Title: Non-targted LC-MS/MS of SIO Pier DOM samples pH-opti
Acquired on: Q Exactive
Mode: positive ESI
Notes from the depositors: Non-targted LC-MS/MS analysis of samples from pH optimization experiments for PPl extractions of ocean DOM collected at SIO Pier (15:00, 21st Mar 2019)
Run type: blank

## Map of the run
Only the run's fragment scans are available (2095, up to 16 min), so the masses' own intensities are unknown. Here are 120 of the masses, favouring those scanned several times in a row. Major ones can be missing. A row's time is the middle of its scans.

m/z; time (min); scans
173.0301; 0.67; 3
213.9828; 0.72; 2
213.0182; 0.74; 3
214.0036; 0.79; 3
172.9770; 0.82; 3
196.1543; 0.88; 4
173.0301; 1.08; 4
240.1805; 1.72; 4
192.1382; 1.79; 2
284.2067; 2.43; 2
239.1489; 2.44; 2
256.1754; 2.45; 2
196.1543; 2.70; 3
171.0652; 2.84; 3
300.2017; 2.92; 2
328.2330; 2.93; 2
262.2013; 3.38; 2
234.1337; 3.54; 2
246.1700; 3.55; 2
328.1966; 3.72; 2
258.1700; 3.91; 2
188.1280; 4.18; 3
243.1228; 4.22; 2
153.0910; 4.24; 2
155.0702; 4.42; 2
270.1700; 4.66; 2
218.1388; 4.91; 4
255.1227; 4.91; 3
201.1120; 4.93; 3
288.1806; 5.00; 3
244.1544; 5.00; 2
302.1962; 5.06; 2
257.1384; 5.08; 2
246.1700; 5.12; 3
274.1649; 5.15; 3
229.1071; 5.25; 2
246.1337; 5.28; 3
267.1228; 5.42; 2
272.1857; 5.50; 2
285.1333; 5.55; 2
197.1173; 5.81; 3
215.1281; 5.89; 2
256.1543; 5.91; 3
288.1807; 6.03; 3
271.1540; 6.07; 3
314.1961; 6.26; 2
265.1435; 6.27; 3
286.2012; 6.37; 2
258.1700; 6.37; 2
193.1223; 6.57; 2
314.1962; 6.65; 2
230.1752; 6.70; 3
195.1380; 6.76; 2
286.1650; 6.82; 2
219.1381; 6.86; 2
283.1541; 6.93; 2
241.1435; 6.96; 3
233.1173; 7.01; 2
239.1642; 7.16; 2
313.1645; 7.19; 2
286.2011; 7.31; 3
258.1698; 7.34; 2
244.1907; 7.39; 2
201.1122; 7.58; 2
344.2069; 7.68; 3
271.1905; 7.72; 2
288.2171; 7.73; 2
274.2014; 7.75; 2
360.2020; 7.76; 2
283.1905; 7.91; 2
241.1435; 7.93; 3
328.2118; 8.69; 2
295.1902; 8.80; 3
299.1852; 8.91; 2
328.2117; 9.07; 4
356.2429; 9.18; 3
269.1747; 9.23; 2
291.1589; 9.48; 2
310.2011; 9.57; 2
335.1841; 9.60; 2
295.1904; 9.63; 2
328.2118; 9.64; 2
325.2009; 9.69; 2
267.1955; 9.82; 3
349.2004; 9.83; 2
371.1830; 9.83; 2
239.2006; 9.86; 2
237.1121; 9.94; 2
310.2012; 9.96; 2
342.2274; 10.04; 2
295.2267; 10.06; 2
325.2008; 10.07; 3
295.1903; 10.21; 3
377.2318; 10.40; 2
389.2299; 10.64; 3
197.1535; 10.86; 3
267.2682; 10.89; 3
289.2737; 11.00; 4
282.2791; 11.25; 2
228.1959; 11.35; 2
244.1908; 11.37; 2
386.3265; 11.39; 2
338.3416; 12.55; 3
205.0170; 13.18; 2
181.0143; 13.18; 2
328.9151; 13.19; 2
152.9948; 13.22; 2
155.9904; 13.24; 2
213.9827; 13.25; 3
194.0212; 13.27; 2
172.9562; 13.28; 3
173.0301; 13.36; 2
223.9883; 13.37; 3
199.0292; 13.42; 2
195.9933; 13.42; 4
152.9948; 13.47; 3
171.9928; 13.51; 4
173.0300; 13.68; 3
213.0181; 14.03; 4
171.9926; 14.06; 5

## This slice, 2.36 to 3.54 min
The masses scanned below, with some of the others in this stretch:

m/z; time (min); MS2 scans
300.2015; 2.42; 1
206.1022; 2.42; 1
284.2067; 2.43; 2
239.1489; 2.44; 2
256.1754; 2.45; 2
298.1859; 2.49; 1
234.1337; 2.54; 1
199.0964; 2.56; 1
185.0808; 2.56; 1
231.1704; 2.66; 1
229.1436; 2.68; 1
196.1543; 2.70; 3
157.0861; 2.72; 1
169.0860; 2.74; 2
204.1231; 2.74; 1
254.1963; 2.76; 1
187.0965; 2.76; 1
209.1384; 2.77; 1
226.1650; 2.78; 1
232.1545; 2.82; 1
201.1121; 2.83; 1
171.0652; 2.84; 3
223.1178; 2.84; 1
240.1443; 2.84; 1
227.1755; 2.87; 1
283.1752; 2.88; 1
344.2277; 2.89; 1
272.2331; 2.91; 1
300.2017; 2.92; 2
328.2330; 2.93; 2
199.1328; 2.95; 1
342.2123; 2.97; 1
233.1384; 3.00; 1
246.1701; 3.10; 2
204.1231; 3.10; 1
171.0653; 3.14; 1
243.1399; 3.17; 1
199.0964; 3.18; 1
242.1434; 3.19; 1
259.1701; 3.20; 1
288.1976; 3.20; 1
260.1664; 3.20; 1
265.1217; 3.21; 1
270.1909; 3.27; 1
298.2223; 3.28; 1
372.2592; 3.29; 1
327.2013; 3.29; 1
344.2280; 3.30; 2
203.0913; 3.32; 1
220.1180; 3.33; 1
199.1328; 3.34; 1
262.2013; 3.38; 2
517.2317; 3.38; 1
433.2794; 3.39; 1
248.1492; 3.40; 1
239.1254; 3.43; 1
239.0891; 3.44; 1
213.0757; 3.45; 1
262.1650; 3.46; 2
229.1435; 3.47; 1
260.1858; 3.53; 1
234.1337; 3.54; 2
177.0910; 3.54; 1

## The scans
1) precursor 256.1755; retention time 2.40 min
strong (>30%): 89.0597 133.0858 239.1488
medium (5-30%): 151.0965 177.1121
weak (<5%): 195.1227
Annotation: [M+NH4]+ of C10H22O6: pentaethylene glycol, OCCOCCOCCOCCOCCO. Estimated probability 0.91. Likely class: Organooxygen compounds.
Structure candidates for C10H22O6 [M+NH4]+, most likely first:
  pentaethylene glycol, OCCOCCOCCOCCOCCO: 91%
  other: 9%
Assigned peaks:
  89.0597 C4H9O2+ (*CCOCCO)
  133.0858 C6H13O3+ (*CCOCCOCCO)
  151.0965 C6H15O4+ (*OCCOCCOCCO)
  177.1121 C8H17O4+ (*CCOCCOCCOCCO)
  195.1227 C8H19O5+ (*OCCOCCOCCOCCO)
  239.1488 C10H23O6+

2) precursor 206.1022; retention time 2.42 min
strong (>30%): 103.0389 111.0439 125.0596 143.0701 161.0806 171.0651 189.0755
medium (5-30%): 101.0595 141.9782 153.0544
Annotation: C8H16NO5+; most likely C8H12O5 as [M+NH4]+. No structure assigned. Estimated probability 0.96.
Assigned peaks:
  101.0595 C5H9O2+
  103.0389 C4H7O3+
  111.0439 C6H7O2+
  125.0596 C7H9O2+
  143.0701 C7H11O3+
  153.0544 C8H9O3+
  161.0806 C7H13O4+
  171.0651 C8H11O4+
  189.0755 C8H13O5+

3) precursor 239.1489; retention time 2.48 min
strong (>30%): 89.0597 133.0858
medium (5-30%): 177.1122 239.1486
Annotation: Appears at about the same time as scan 1, and the two masses fit one molecule, C10H22O6, as [M+NH4]+ there and [M+H]+ here. That would make the ion C10H23O6+.
Assigned peaks:
  89.0597 C4H9O2+
  133.0858 C6H13O3+
  177.1122 C8H17O4+
  239.1486 precursor

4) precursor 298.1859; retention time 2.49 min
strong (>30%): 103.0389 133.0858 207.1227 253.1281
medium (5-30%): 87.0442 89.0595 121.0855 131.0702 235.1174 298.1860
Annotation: Ion formula C12H28NO7+; adduct and structure open. Estimated probability 1.00.
Assigned peaks:
  87.0442 C4H7O2+
  89.0595 C4H9O2+
  103.0389 C4H7O3+
  121.0855 C5H13O3+
  131.0702 C6H11O3+
  133.0858 C6H13O3+
  207.1227 C9H19O5+
  235.1174 C10H19O6+
  253.1281 C10H21O7+
  298.1860 precursor

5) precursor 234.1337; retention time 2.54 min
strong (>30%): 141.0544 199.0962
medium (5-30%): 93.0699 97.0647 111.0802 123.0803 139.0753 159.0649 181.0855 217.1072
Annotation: C10H20NO5+; most likely C10H16O5 as [M+NH4]+. No structure assigned. Estimated probability 0.94.
Assigned peaks:
  93.0699 C7H9+
  97.0647 C6H9O+
  111.0802 C7H11O+
  139.0753 C8H11O2+
  141.0544 C7H9O3+
  159.0649 C7H11O4+
  181.0855 C10H13O3+
  199.0962 C10H15O4+
  217.1072 C10H17O5+

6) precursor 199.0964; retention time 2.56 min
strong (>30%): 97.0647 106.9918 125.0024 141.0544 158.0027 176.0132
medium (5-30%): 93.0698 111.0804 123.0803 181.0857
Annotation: Ion formula C10H15O4+; adduct and structure open. Some main peaks are unassigned, so the spectrum may be mixed.

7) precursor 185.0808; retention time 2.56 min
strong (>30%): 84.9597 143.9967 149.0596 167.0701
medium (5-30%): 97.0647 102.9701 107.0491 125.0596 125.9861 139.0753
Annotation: Ion formula C9H13O4+; adduct and structure open. Estimated probability 0.99.
Assigned peaks:
  97.0647 C6H9O+
  107.0491 C7H7O+
  125.0596 C7H9O2+
  139.0753 C8H11O2+
  149.0596 C9H9O2+
  167.0701 C9H11O3+

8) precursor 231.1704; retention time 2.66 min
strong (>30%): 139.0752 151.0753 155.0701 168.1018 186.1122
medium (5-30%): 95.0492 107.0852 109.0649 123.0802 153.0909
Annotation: Best ion formula, uncertain: C11H23N2O3+. This spectrum alone may not be enough to confirm it. Estimated probability 0.70.
Assigned peaks:
  95.0492 C6H7O+
  107.0852 C8H11+
  109.0649 C7H9O+
  139.0752 C8H11O2+
  153.0909 C9H13O2+
  168.1018 C9H14NO2+
  186.1122 C9H16NO3+

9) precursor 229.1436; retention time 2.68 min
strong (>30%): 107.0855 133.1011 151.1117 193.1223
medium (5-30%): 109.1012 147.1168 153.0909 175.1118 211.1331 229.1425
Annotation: C12H21O4+; most likely C12H20O4 as [M+H]+. No structure assigned. Estimated probability 0.77.
Assigned peaks:
  107.0855 C8H11+
  109.1012 C8H13+
  133.1011 C10H13+
  147.1168 C11H15+
  151.1117 C10H15O+
  153.0909 C9H13O2+
  175.1118 C12H15O+
  193.1223 C12H17O2+
  211.1331 C12H19O3+
  229.1425 precursor

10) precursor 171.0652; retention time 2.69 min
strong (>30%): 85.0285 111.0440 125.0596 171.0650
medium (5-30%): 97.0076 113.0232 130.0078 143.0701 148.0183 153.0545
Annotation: Ion formula C8H11O4+; adduct and structure open. Estimated probability 1.00.
Assigned peaks:
  85.0285 C4H5O2+
  111.0440 C6H7O2+
  113.0232 C5H5O3+
  125.0596 C7H9O2+
  143.0701 C7H11O3+
  153.0545 C8H9O3+
  171.0650 precursor

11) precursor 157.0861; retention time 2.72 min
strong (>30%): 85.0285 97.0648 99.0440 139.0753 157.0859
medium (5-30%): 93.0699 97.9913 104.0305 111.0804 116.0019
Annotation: Ion formula C8H13O3+; adduct and structure open. Estimated probability 1.00.
Assigned peaks:
  85.0285 C4H5O2+
  93.0699 C7H9+
  97.0648 C6H9O+
  99.0440 C5H7O2+
  111.0804 C7H11O+
  139.0753 C8H11O2+
  157.0859 precursor

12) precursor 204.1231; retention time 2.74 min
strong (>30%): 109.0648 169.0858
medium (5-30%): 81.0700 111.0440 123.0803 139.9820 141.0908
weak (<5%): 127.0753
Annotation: Ion formula C9H18NO4+; adduct and structure open. Estimated probability 1.00.
Assigned peaks:
  81.0700 C6H9+
  109.0648 C7H9O+
  111.0440 C6H7O2+
  127.0753 C7H11O2+
  141.0908 C8H13O2+
  169.0858 C9H13O3+

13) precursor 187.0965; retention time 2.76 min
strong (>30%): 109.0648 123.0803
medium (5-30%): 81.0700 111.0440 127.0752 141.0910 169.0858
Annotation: Ion formula C9H15O4+; adduct and structure open. Estimated probability 1.00.
Assigned peaks:
  81.0700 C6H9+
  109.0648 C7H9O+
  111.0440 C6H7O2+
  127.0752 C7H11O2+
  141.0910 C8H13O2+
  169.0858 C9H13O3+

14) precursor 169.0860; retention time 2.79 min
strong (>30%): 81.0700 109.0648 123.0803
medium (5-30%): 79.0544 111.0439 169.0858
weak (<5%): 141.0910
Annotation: Ion formula C9H13O3+; adduct and structure open. Estimated probability 1.00.
Assigned peaks:
  79.0544 C6H7+
  81.0700 C6H9+
  109.0648 C7H9O+
  111.0439 C6H7O2+
  141.0910 C8H13O2+
  169.0858 precursor

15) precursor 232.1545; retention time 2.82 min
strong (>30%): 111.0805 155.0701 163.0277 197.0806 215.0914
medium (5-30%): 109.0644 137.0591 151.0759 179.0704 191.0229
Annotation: Best ion formula, uncertain: C11H22NO4+. Some main peaks are unassigned, so the spectrum may be mixed.

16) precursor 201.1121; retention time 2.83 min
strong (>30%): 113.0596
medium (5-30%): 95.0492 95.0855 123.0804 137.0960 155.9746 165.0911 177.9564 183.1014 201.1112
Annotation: Ion formula C10H17O4+; adduct and structure open. Estimated probability 0.99.
Assigned peaks:
  95.0492 C6H7O+
  95.0855 C7H11+
  113.0596 C6H9O2+
  137.0960 C9H13O+
  165.0911 C10H13O2+
  183.1014 C10H15O3+
  201.1112 precursor

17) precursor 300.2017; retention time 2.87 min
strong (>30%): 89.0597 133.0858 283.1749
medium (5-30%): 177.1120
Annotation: [M+NH4]+ of C12H26O7: Hexaethylene glycol, OCCOCCOCCOCCOCCOCCO. Estimated probability 0.95.
Structure candidates for C12H26O7 [M+NH4]+, most likely first:
  Hexaethylene glycol, OCCOCCOCCOCCOCCOCCO: 95%
  other: 5%
Assigned peaks:
  89.0597 C4H9O2+ (*CCOCCO)
  133.0858 C6H13O3+ (*CCOCCOCCO)
  283.1749 C12H27O7+

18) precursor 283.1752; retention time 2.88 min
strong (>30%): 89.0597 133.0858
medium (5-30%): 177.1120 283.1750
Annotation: Comes out with scan 17, and the two masses fit one molecule, C12H26O7, as [M+NH4]+ there and [M+H]+ here. Putatively Hexaethylene glycol (C12H26O7, [M+H]+): OCCOCCOCCOCCOCCOCCO.
Assigned peaks:
  89.0597 C4H9O2+ (*CCOCCO)
  133.0858 C6H13O3+ (*CCOCCOCCO)
  177.1120 C8H17O4+ (*CCOCCOCCOCCO)
  283.1750 precursor

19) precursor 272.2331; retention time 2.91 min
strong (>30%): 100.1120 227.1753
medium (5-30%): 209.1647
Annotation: Precursor loses C2H7N to 227.1753. Candidate ion formulas, none certain: C14H30N3O2+, score 0.84. The first would be C14H29N3O2 as [M+H]+. If C14H30N3O2+: fragment formulas: 227.1753 C12H23N2O2+, 209.1647 C12H21N2O+, 100.1120 C6H14N+. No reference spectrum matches.

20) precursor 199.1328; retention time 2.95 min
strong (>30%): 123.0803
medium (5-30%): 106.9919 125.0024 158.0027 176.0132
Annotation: Best ion formula, uncertain: C11H19O3+. This spectrum alone may not be enough to confirm it. Estimated probability 0.84.

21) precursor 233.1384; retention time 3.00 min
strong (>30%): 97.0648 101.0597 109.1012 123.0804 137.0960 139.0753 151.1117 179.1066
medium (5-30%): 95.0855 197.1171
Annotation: C11H21O5+; most likely C11H20O5 as [M+H]+. No structure assigned. Estimated probability 0.74.
Assigned peaks:
  95.0855 C7H11+
  97.0648 C6H9O+
  101.0597 C5H9O2+
  109.1012 C8H13+
  137.0960 C9H13O+
  139.0753 C8H11O2+
  151.1117 C10H15O+
  179.1066 C11H15O2+
  197.1171 C11H17O3+

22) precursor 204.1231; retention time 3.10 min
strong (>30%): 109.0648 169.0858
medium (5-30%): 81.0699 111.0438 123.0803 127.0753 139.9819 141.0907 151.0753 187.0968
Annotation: Ion formula C9H18NO4+; adduct and structure open. Estimated probability 1.00.
Assigned peaks:
  81.0699 C6H9+
  109.0648 C7H9O+
  111.0438 C6H7O2+
  127.0753 C7H11O2+
  141.0907 C8H13O2+
  151.0753 C9H11O2+
  169.0858 C9H13O3+
  187.0968 C9H15O4+

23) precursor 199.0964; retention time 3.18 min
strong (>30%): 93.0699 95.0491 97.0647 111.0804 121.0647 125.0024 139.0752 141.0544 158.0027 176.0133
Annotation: Ion formula C10H15O4+; adduct and structure open. Estimated probability 1.00.
Assigned peaks:
  93.0699 C7H9+
  95.0491 C6H7O+
  97.0647 C6H9O+
  111.0804 C7H11O+
  121.0647 C8H9O+
  139.0752 C8H11O2+
  141.0544 C7H9O3+

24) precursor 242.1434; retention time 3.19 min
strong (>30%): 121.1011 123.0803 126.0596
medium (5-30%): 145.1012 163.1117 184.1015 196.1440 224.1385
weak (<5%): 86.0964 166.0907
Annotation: Fragments with one fitting formula: 121.1011 C9H13+. No formula scored well. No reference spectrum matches.

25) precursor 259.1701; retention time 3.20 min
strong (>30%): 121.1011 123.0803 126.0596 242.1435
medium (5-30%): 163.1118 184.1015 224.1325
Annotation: Precursor loses NH3 to 242.1435, H2O + NH3 to 224.1325. Fragments with one fitting formula: 163.1118 C11H15O+, 121.1011 C9H13+. No formula scored well. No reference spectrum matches.

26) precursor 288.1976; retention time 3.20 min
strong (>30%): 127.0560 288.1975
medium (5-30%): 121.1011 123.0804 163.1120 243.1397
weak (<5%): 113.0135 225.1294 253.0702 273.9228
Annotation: Precursor loses C2H7N to 243.1397. Fragments with one fitting formula: 163.1120 C11H15O+, 121.1011 C9H13+. No formula scored well. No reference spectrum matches.

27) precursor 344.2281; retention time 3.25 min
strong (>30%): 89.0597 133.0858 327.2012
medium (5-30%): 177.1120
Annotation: [M+NH4]+ of C14H30O8: heptaethylene glycol, OCCOCCOCCOCCOCCOCCOCCO. Estimated probability 0.96.
Structure candidates for C14H30O8 [M+NH4]+, most likely first:
  heptaethylene glycol, OCCOCCOCCOCCOCCOCCOCCO: 96%
  other: 4%
Assigned peaks:
  89.0597 C4H9O2+ (*CCOCCO)
  133.0858 C6H13O3+ (*CCOCCOCCO)
  177.1120 C8H17O4+ (*CCOCCOCCOCCO)
  327.2012 C14H31O8+

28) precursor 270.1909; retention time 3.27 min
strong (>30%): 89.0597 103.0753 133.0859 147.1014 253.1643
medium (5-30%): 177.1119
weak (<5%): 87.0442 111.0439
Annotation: [M+NH4]+ of C11H24O6: 2,5,8,11,14-Pentaoxahexadecan-16-ol, COCCOCCOCCOCCOCCO. Estimated probability 0.95.
Structure candidates for C11H24O6 [M+NH4]+, most likely first:
  2,5,8,11,14-Pentaoxahexadecan-16-ol, COCCOCCOCCOCCOCCO: 95%
  other: 5%
Assigned peaks:
  87.0442 C4H7O2+
  89.0597 C4H9O2+
  103.0753 C5H11O2+ (*CCOCCOC)
  111.0439 C6H7O2+
  133.0859 C6H13O3+
  147.1014 C7H15O3+ (*CCOCCOCCOC)
  177.1119 C8H17O4+
  253.1643 C11H25O6+

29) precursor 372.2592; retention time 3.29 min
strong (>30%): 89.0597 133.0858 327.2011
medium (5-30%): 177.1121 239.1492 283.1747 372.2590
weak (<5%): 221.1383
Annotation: C16H38NO8+; most likely C16H34O8 as [M+NH4]+. No structure assigned. Estimated probability 0.96.
Structure candidates for C16H34O8 [M+NH4]+, most likely first:
  CCOCCOCCOCCOCCOCCOCCOCCO: 20%
  other: 80%
Assigned peaks:
  89.0597 C4H9O2+
  133.0858 C6H13O3+
  177.1121 C8H17O4+
  239.1492 C10H23O6+
  283.1747 C12H27O7+
  327.2011 C14H31O8+
  372.2590 precursor

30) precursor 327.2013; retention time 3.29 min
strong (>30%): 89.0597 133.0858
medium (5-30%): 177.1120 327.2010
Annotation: Appears at about the same time as scan 27, and the two masses fit one molecule, C14H30O8, as [M+NH4]+ there and [M+H]+ here. So this ion is probably C14H31O8+.
Assigned peaks:
  89.0597 C4H9O2+
  133.0858 C6H13O3+
  177.1120 C8H17O4+
  327.2010 precursor

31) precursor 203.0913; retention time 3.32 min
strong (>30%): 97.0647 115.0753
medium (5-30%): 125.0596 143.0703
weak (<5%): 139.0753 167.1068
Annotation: Ion formula C9H15O5+; adduct and structure open. Estimated probability 0.99.
Assigned peaks:
  97.0647 C6H9O+
  115.0753 C6H11O2+
  125.0596 C7H9O2+
  139.0753 C8H11O2+
  143.0703 C7H11O3+

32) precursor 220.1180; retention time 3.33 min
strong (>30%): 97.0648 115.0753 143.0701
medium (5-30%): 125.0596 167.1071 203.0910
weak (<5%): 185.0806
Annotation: Ion formula C9H18NO5+; adduct and structure open. Estimated probability 1.00.
Assigned peaks:
  97.0648 C6H9O+
  115.0753 C6H11O2+
  125.0596 C7H9O2+
  143.0701 C7H11O3+
  185.0806 C9H13O4+
  203.0910 C9H15O5+

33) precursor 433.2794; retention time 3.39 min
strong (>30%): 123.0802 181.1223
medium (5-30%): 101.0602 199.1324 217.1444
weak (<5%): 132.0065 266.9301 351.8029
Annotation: Best ion formula, uncertain: C22H41O8+. Estimated probability 0.66.
Assigned peaks:
  101.0602 C5H9O2+
  181.1223 C11H17O2+
  199.1324 C11H19O3+

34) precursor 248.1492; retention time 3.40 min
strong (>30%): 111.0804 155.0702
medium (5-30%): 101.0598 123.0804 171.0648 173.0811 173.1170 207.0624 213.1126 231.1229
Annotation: Best ion formula, uncertain: C11H22NO5+. Estimated probability 0.82.
Assigned peaks:
  101.0598 C5H9O2+
  111.0804 C7H11O+
  155.0702 C8H11O3+
  171.0648 C8H11O4+
  173.0811 C8H13O4+
  173.1170 C9H17O3+
  213.1126 C11H17O4+
  231.1229 C11H19O5+

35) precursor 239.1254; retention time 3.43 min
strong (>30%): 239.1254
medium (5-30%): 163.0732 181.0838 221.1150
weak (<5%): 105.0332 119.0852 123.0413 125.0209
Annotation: C11H20NaO4+; most likely C11H20O4 as [M+Na]+. No structure assigned. Estimated probability 0.85.
Assigned peaks:
  105.0332 C7H5O+
  119.0852 C9H11+
  123.0413 C5H8NaO2+
  125.0209 C4H6NaO3+
  163.0732 C8H12NaO2+
  181.0838 C8H14NaO3+
  221.1150 C11H18NaO3+
  239.1254 precursor

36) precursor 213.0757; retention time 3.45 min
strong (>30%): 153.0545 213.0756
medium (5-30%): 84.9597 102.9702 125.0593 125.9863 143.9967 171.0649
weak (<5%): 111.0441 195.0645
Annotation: C10H13O5+; most likely C10H12O5 as [M+H]+. No structure assigned. Estimated probability 0.91.
Structure candidates for C10H12O5 [M+H]+, most likely first:
  Asperlin, CC(=O)OC1C=CC(=O)OC1C1OC1C: 36%
  (5-oxo-4,10-dioxatricyclo[5.2.1.02,6]decan-8-yl) acetate, CC(=O)OC1CC2OC1C1C(=O)OCC21: 4%
  CC(=O)OC1CC2OC(=O)CC2C1C=O: 3%
  other: 57%
Assigned peaks:
  111.0441 C6H7O2+
  125.0593 C7H9O2+
  153.0545 C8H9O3+
  171.0649 C8H11O4+
  195.0645 C10H11O4+
  213.0756 precursor

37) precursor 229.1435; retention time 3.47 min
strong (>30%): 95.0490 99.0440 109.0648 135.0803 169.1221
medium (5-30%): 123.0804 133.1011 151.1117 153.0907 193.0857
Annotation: C12H21O4+; most likely C12H20O4 as [M+H]+. No structure assigned. Estimated probability 0.95.
Assigned peaks:
  95.0490 C6H7O+
  99.0440 C5H7O2+
  109.0648 C7H9O+
  133.1011 C10H13+
  135.0803 C9H11O+
  151.1117 C10H15O+
  153.0907 C9H13O2+
  169.1221 C10H17O2+

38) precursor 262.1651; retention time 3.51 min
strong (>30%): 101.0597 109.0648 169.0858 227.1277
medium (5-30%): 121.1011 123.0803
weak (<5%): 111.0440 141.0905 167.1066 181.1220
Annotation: C12H24NO5+; most likely C12H20O5 as [M+NH4]+. No structure assigned. Estimated probability 0.95.
Assigned peaks:
  101.0597 C5H9O2+
  109.0648 C7H9O+
  111.0440 C6H7O2+
  121.1011 C9H13+
  141.0905 C8H13O2+
  167.1066 C10H15O2+
  169.0858 C9H13O3+
  181.1220 C11H17O2+
  227.1277 C12H19O4+

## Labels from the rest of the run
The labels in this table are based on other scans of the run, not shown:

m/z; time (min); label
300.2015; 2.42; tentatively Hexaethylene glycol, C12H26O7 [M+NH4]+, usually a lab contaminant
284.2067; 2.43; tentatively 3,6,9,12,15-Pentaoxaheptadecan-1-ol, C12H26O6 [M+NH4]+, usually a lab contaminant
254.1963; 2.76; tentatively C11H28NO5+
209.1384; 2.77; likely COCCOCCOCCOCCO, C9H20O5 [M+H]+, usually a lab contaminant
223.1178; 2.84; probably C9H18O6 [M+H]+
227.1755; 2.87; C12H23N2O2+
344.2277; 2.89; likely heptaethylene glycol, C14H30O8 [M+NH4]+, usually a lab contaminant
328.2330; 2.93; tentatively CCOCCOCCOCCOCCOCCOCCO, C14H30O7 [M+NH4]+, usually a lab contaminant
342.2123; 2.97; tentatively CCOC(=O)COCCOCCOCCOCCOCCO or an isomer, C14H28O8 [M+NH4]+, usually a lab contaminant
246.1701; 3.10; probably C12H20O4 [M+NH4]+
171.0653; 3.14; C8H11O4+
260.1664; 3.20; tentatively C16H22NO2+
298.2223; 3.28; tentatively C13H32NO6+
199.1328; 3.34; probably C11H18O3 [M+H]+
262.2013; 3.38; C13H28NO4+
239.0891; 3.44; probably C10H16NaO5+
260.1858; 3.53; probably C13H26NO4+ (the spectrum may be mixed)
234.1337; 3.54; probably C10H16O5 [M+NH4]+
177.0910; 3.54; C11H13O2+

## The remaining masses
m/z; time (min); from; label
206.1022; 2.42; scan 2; probably C8H12O5 [M+NH4]+
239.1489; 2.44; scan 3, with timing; probably [M+H]+ of the molecule that gives 256.1754 (pentaethylene glycol), usually a lab contaminant
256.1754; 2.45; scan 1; pentaethylene glycol, C10H22O6 [M+NH4]+, usually a lab contaminant
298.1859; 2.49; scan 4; C12H28NO7+
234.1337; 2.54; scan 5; probably C10H16O5 [M+NH4]+
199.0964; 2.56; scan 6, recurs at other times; probably C10H15O4+ (the spectrum may be mixed) (perhaps background, or a peak's tail)
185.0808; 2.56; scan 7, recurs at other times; C9H13O4+ (perhaps background, or a peak's tail)
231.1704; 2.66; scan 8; tentatively C11H23N2O3+
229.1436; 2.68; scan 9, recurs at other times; probably C12H20O4 [M+H]+ (perhaps background, or a peak's tail)
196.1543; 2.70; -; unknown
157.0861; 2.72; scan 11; C8H13O3+
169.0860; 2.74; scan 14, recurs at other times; C9H13O3+ (perhaps background, or a peak's tail)
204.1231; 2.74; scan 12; C9H18NO4+
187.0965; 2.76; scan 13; C9H15O4+
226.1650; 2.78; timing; probably [M+NH4]+ of the molecule that gives 209.1384 (likely COCCOCCOCCOCCO), usually a lab contaminant
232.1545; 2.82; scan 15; tentatively C11H22NO4+ (the spectrum may be mixed)
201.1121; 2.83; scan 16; C10H17O4+
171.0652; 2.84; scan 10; C8H11O4+
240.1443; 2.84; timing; probably [M+NH4]+ of the molecule that gives 223.1178 (C9H18O6)
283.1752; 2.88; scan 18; putatively Hexaethylene glycol, C12H26O7 [M+H]+, usually a lab contaminant
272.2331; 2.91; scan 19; unknown
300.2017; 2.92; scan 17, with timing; probably [M+NH4]+ of the molecule that gives 283.1752 (putatively Hexaethylene glycol), usually a lab contaminant
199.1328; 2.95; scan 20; tentatively C11H19O3+
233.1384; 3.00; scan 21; probably C11H20O5 [M+H]+
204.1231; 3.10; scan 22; C9H18NO4+
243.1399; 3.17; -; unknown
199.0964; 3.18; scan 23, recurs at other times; C10H15O4+ (perhaps background, or a peak's tail)
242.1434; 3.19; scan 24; unknown
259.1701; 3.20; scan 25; unknown
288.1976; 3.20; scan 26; unknown
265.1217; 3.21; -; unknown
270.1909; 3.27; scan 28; 2,5,8,11,14-Pentaoxahexadecan-16-ol, C11H24O6 [M+NH4]+, usually a lab contaminant
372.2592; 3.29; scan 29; probably C16H34O8 [M+NH4]+, in a PEG-type series, so probably a contaminant
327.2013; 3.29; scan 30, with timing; probably [M+H]+ of the molecule that gives 344.2280 (heptaethylene glycol), usually a lab contaminant
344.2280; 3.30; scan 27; heptaethylene glycol, C14H30O8 [M+NH4]+, usually a lab contaminant
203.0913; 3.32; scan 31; C9H15O5+
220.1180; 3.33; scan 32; C9H18NO5+
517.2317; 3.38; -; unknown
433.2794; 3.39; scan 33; tentatively C22H41O8+
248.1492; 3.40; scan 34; tentatively C11H22NO5+
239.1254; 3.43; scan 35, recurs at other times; probably C11H20O4 [M+Na]+ (perhaps background, or a peak's tail)
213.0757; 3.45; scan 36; probably C10H12O5 [M+H]+
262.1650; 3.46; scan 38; probably C12H20O5 [M+NH4]+
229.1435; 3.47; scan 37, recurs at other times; probably C12H20O4 [M+H]+ (perhaps background, or a peak's tail)

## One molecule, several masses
- At 2.45 min, 2 masses probably come from one molecule, pentaethylene glycol (C10H22O6), usually a lab contaminant: 256.1754 [M+NH4]+ and 239.1489 [M+H]+.
- At 2.77 min, 2 masses probably come from one molecule, likely COCCOCCOCCOCCO (C9H20O5), usually a lab contaminant: 209.1384 [M+H]+ and 226.1650 [M+NH4]+.
- At 2.84 min, 2 masses probably come from one molecule, C9H18O6: 223.1178 [M+H]+ and 240.1443 [M+NH4]+.
- At 2.88 min, 2 masses probably come from one molecule, putatively Hexaethylene glycol (C12H26O7), usually a lab contaminant: 283.1752 [M+H]+ and 300.2017 [M+NH4]+.
- At 3.30 min, 2 masses probably come from one molecule, heptaethylene glycol (C14H30O8), usually a lab contaminant: 344.2280 [M+NH4]+ and 327.2013 [M+H]+.